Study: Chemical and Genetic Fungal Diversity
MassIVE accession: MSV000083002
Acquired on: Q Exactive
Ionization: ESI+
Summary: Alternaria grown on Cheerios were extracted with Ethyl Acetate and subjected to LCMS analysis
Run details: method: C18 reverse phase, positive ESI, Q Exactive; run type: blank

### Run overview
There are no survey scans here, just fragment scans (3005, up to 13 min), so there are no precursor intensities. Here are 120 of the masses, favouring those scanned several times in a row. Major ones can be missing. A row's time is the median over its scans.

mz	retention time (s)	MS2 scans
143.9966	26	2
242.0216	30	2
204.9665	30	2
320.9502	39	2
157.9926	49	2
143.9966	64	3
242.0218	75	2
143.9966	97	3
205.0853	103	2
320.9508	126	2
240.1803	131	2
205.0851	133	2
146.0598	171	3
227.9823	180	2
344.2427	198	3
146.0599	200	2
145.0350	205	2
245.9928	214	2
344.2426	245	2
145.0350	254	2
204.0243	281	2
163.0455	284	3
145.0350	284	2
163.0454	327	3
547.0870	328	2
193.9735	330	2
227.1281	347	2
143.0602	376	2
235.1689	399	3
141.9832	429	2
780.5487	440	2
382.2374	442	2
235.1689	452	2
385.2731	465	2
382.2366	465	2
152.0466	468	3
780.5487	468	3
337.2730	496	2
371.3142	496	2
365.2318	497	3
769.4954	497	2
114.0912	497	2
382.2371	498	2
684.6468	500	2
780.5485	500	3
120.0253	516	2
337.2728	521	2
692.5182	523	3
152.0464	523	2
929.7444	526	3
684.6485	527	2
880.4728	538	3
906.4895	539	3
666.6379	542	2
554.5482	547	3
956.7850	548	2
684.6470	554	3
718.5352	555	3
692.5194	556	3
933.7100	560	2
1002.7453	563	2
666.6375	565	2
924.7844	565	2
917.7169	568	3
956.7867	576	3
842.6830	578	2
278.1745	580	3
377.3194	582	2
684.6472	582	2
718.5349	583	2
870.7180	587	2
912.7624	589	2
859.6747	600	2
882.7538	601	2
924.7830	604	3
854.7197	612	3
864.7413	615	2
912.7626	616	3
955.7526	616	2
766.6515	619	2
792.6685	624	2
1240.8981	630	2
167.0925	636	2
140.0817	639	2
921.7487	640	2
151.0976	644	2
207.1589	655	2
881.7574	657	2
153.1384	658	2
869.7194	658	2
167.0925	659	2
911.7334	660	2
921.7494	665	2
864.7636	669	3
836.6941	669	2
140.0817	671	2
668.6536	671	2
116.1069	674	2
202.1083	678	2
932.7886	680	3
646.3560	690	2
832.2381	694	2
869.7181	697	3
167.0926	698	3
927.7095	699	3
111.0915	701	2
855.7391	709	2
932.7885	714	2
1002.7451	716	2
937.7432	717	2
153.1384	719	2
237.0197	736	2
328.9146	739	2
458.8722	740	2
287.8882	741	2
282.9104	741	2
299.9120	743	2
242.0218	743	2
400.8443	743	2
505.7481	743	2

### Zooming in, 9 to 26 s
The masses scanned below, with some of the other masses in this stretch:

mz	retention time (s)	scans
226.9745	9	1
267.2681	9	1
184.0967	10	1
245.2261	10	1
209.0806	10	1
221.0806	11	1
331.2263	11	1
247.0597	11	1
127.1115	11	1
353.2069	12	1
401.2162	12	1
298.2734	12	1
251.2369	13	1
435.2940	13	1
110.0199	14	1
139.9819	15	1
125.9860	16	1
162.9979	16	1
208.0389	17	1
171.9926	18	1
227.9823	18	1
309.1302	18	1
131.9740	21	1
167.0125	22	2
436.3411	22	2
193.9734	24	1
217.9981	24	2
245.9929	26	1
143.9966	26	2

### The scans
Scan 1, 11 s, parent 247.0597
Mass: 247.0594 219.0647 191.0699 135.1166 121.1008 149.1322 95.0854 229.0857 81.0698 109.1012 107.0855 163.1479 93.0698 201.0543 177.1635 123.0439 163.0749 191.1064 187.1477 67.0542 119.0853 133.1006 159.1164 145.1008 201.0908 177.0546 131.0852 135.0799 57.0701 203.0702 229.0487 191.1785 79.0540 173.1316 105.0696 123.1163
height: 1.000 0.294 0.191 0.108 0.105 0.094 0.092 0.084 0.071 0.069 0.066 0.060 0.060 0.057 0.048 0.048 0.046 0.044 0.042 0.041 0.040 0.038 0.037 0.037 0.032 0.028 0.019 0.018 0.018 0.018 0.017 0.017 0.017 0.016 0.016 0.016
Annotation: Tentative composition C13H11O5+.

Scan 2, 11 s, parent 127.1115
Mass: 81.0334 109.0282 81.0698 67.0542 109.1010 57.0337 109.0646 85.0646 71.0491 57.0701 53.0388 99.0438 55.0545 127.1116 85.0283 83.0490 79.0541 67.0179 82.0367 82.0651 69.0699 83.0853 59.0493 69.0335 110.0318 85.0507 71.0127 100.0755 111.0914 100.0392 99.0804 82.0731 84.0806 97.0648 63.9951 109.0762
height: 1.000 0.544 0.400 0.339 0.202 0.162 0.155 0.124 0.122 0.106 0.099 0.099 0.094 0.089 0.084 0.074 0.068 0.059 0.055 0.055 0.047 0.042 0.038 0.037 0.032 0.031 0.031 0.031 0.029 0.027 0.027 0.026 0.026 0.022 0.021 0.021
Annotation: C8H15O+; most likely C8H14O as [M+H]+. No structure assigned.

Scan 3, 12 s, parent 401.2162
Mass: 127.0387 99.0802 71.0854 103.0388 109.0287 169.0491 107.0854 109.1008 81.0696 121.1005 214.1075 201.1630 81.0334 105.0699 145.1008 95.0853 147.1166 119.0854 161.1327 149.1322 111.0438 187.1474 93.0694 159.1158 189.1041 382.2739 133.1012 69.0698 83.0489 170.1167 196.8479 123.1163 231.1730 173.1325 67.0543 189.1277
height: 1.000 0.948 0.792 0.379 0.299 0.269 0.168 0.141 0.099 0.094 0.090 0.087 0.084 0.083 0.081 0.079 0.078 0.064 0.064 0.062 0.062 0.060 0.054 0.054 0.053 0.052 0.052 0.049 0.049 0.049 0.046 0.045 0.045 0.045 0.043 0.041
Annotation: Tentative composition C20H33O8+. A better scan would help confirm this. Estimated probability 0.76.
Fragment ions:
67.0543 C5H7+
69.0698 C5H9+
71.0854 C5H11+
81.0334 C5H5O+
81.0696 C6H9+
83.0489 C5H7O+
93.0694 C7H9+
95.0853 C7H11+
99.0802 C6H11O+
103.0388 C4H7O3+
105.0699 C8H9+
107.0854 C8H11+
109.0287 C6H5O2+
109.1008 C8H13+
111.0438 C6H7O2+
119.0854 C9H11+
121.1005 C9H13+
123.1163 C9H15+
127.0387 C6H7O3+
133.1012 C10H13+
145.1008 C11H13+
147.1166 C11H15+
149.1322 C11H17+
159.1158 C12H15+
161.1327 C12H17+
169.0491 C8H9O4+
173.1325 C13H17+
187.1474 C14H19+
189.1277 C13H17O+
201.1630 C15H21+
231.1730 C16H23O+

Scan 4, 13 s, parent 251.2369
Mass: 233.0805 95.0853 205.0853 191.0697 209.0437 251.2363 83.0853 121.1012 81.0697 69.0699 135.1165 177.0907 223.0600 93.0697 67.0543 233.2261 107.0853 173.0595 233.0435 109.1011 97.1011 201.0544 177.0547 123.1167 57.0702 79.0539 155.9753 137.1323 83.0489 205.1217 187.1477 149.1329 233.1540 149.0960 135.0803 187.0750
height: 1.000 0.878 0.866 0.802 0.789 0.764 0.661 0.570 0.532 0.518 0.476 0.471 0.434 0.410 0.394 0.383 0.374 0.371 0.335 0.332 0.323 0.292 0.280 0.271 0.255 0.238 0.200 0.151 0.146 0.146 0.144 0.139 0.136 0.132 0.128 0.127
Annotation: Composition C17H31O+; not identified further. Estimated probability 1.00.
Fragment ions:
57.0702 C4H9+
67.0543 C5H7+
69.0699 C5H9+
79.0539 C6H7+
81.0697 C6H9+
83.0489 C5H7O+
83.0853 C6H11+
93.0697 C7H9+
95.0853 C7H11+
97.1011 C7H13+
107.0853 C8H11+
109.1011 C8H13+
121.1012 C9H13+
123.1167 C9H15+
135.1165 C10H15+
137.1323 C10H17+
149.1329 C11H17+
233.2261 C17H29+
251.2363 C17H31O+ precursor

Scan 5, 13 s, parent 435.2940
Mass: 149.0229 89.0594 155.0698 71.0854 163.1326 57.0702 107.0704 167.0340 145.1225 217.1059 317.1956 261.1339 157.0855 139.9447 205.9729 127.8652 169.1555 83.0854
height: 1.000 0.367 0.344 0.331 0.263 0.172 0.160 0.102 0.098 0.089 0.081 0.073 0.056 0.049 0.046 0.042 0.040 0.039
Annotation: Tentatively Bis[2-(2-butoxyethoxy)ethyl] hexandioate, CCCCOCCOCCOC(=O)CCCCC(=O)OCCOCCOCCCC or a related isomer (C22H42O8, [M+H]+). Estimated probability 0.58.
Candidates for C22H42O8 [M+H]+, with the chance of each:
Bis[2-(2-butoxyethoxy)ethyl] hexandioate, CCCCOCCOCCOC(=O)CCCCC(=O)OCCOCCOCCCC: 15%
bis[2-[2-(2-methylpropoxy)ethoxy]ethyl] hexanedioate, CC(C)COCCOCCOC(=O)CCCCC(=O)OCCOCCOCC(C)C: 11%
bis[2-(2-butoxyethoxy)ethyl] 2-propylpropanedioate, CCCCOCCOCCOC(=O)C(CCC)C(=O)OCCOCCOCCCC: 7%
bis[2-(2-butoxyethoxy)ethyl] 3-methylpentanedioate, CCCCOCCOCCOC(=O)CC(C)CC(=O)OCCOCCOCCCC: 3%
other: 64%
Fragment ions:
57.0702 C4H9+
71.0854 C5H11+
89.0594 C4H9O2+
107.0704 C4H11O3+
145.1225 C8H17O2+
149.0229 C8H5O3+
155.0698 C8H11O3+
157.0855 C8H13O3+
163.1326 C8H19O3+
167.0340 C8H7O4+
217.1059 C10H17O5+
317.1956 C16H29O6+

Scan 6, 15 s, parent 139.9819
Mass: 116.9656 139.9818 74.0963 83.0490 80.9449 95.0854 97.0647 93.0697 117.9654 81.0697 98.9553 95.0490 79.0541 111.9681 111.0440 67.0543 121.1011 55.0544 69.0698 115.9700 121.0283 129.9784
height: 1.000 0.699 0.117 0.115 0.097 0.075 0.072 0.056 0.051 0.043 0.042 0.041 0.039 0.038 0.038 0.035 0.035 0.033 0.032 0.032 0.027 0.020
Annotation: Not annotated.

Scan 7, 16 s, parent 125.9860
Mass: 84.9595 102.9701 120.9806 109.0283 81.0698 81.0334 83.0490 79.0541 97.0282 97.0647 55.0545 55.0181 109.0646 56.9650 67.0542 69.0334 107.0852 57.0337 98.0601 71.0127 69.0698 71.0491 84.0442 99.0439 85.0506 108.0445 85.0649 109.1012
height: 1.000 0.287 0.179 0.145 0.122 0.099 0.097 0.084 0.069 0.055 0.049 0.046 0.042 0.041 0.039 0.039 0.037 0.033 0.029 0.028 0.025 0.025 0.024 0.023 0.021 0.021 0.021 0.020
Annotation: Probably not a sample metabolite as such: calcium adduct ion, CaC3H4NO2+. Estimated probability 0.65.

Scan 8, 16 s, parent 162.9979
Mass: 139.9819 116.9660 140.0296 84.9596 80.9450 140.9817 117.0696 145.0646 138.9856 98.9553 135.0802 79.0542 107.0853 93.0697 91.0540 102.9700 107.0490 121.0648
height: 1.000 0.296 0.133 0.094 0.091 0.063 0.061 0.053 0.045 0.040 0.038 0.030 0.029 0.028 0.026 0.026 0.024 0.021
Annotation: Reads as inorganic or metal-containing ion. A better scan would help confirm this. Estimated probability 0.78.

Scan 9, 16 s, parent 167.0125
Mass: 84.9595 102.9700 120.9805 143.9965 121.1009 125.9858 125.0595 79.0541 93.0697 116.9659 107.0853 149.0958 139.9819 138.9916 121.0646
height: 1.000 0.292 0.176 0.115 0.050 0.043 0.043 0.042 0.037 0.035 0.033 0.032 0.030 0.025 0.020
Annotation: Reads as inorganic or metal-containing ion. Estimated probability 0.80.

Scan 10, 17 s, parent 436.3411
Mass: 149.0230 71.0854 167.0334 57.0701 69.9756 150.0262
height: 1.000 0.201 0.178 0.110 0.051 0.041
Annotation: C26H46NO4+; most likely C26H42O4 as [M+NH4]+. No structure assigned. Estimated probability 0.93. Likely class: Benzene and substituted derivatives.
Candidates for C26H42O4 [M+NH4]+, with the chance of each:
Dinonyl phthalate, CCCCCCCCCOC(=O)c1ccccc1C(=O)OCCCCCCCCC: 11%
Octyl decyl phthalate, CCCCCCCCCCOC(=O)c1ccccc1C(=O)OCCCCCCCC: 5%
1-O-heptyl 2-O-undecyl benzene-1,2-dicarboxylate, CCCCCCCCCCCOC(=O)c1ccccc1C(=O)OCCCCCCC: 4%
bis(2-ethylheptyl) benzene-1,2-dicarboxylate, CCCCCC(CC)COC(=O)c1ccccc1C(=O)OCC(CC)CCCCC: 3%
other: 77%
Fragment ions:
57.0701 C4H9+
71.0854 C5H11+
149.0230 C8H5O3+
167.0334 C8H7O4+

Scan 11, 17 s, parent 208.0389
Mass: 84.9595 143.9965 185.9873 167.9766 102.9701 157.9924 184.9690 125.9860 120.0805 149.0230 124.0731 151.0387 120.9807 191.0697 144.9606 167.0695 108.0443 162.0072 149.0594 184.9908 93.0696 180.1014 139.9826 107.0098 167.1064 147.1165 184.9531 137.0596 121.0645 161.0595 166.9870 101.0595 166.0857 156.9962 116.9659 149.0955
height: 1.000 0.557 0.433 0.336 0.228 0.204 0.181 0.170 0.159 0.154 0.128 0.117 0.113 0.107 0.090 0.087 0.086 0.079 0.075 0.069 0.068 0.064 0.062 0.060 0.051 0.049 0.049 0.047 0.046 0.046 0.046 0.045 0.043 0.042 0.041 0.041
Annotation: Reads as inorganic or metal-containing ion. A better scan would help confirm this. Estimated probability 0.78.

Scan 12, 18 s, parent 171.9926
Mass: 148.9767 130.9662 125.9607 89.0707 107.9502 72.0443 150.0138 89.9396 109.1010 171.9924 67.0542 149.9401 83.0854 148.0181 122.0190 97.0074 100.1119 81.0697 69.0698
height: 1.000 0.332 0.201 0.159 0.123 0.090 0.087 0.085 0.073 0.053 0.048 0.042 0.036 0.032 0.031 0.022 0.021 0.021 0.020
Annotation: Reads as inorganic or metal-containing ion. Estimated probability 0.80.

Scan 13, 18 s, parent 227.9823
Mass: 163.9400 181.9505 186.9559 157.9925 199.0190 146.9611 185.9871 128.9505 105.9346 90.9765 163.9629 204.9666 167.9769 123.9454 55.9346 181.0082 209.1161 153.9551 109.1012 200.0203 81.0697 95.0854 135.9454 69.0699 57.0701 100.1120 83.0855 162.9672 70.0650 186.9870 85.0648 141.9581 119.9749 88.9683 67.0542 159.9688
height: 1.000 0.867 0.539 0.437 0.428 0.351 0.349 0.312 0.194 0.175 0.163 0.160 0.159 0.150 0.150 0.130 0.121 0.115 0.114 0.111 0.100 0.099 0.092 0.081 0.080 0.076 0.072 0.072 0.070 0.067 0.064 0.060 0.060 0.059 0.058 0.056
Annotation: Probably not a sample metabolite as such: iron adduct ion, FeC6H8N2O4+. Estimated probability 0.76.

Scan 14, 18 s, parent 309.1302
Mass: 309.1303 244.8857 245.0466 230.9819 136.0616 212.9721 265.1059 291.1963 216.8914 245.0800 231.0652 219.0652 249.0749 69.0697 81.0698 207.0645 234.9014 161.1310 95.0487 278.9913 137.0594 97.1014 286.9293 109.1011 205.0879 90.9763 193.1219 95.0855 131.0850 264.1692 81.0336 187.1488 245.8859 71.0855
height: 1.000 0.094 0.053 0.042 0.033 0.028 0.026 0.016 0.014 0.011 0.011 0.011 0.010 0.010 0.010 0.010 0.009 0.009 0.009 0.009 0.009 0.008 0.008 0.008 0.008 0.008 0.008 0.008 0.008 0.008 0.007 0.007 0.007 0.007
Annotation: Composition C12H17N6O4+; not identified further. A better scan would help confirm this.

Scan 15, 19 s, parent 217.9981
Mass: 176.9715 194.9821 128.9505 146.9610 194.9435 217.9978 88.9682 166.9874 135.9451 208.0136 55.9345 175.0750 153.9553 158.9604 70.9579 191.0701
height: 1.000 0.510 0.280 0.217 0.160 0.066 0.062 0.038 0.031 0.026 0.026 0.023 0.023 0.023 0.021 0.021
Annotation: Reads as inorganic or metal-containing ion. Estimated probability 0.80.

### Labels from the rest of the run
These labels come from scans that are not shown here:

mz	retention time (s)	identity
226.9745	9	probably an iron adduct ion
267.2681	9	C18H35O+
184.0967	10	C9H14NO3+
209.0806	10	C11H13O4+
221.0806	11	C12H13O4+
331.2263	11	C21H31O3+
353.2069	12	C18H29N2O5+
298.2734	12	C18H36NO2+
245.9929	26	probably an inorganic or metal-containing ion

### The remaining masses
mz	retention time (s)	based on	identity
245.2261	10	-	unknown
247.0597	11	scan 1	tentatively C13H11O5+
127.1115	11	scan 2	probably C8H14O [M+H]+
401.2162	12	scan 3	tentatively C20H33O8+
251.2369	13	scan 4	C17H31O+
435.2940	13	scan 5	tentatively Bis[2-(2-butoxyethoxy)ethyl] hexandioate or an isomer, C22H42O8 [M+H]+, usually a lab contaminant
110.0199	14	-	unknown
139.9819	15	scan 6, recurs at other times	unknown (perhaps background, or a peak's tail)
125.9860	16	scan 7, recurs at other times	probably a calcium adduct ion (perhaps background, or a peak's tail)
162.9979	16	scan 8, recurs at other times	probably an inorganic or metal-containing ion (perhaps background, or a peak's tail)
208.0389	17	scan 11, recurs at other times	probably an inorganic or metal-containing ion (perhaps background, or a peak's tail)
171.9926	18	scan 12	probably an inorganic or metal-containing ion
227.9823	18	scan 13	probably an iron adduct ion
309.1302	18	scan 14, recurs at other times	probably C12H17N6O4+ (perhaps background, or a peak's tail)
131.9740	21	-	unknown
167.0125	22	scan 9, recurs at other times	probably an inorganic or metal-containing ion (perhaps background, or a peak's tail)
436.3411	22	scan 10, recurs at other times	probably C26H42O4 [M+NH4]+ (perhaps background, or a peak's tail)
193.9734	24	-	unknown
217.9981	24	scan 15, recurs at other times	probably an inorganic or metal-containing ion (perhaps background, or a peak's tail)
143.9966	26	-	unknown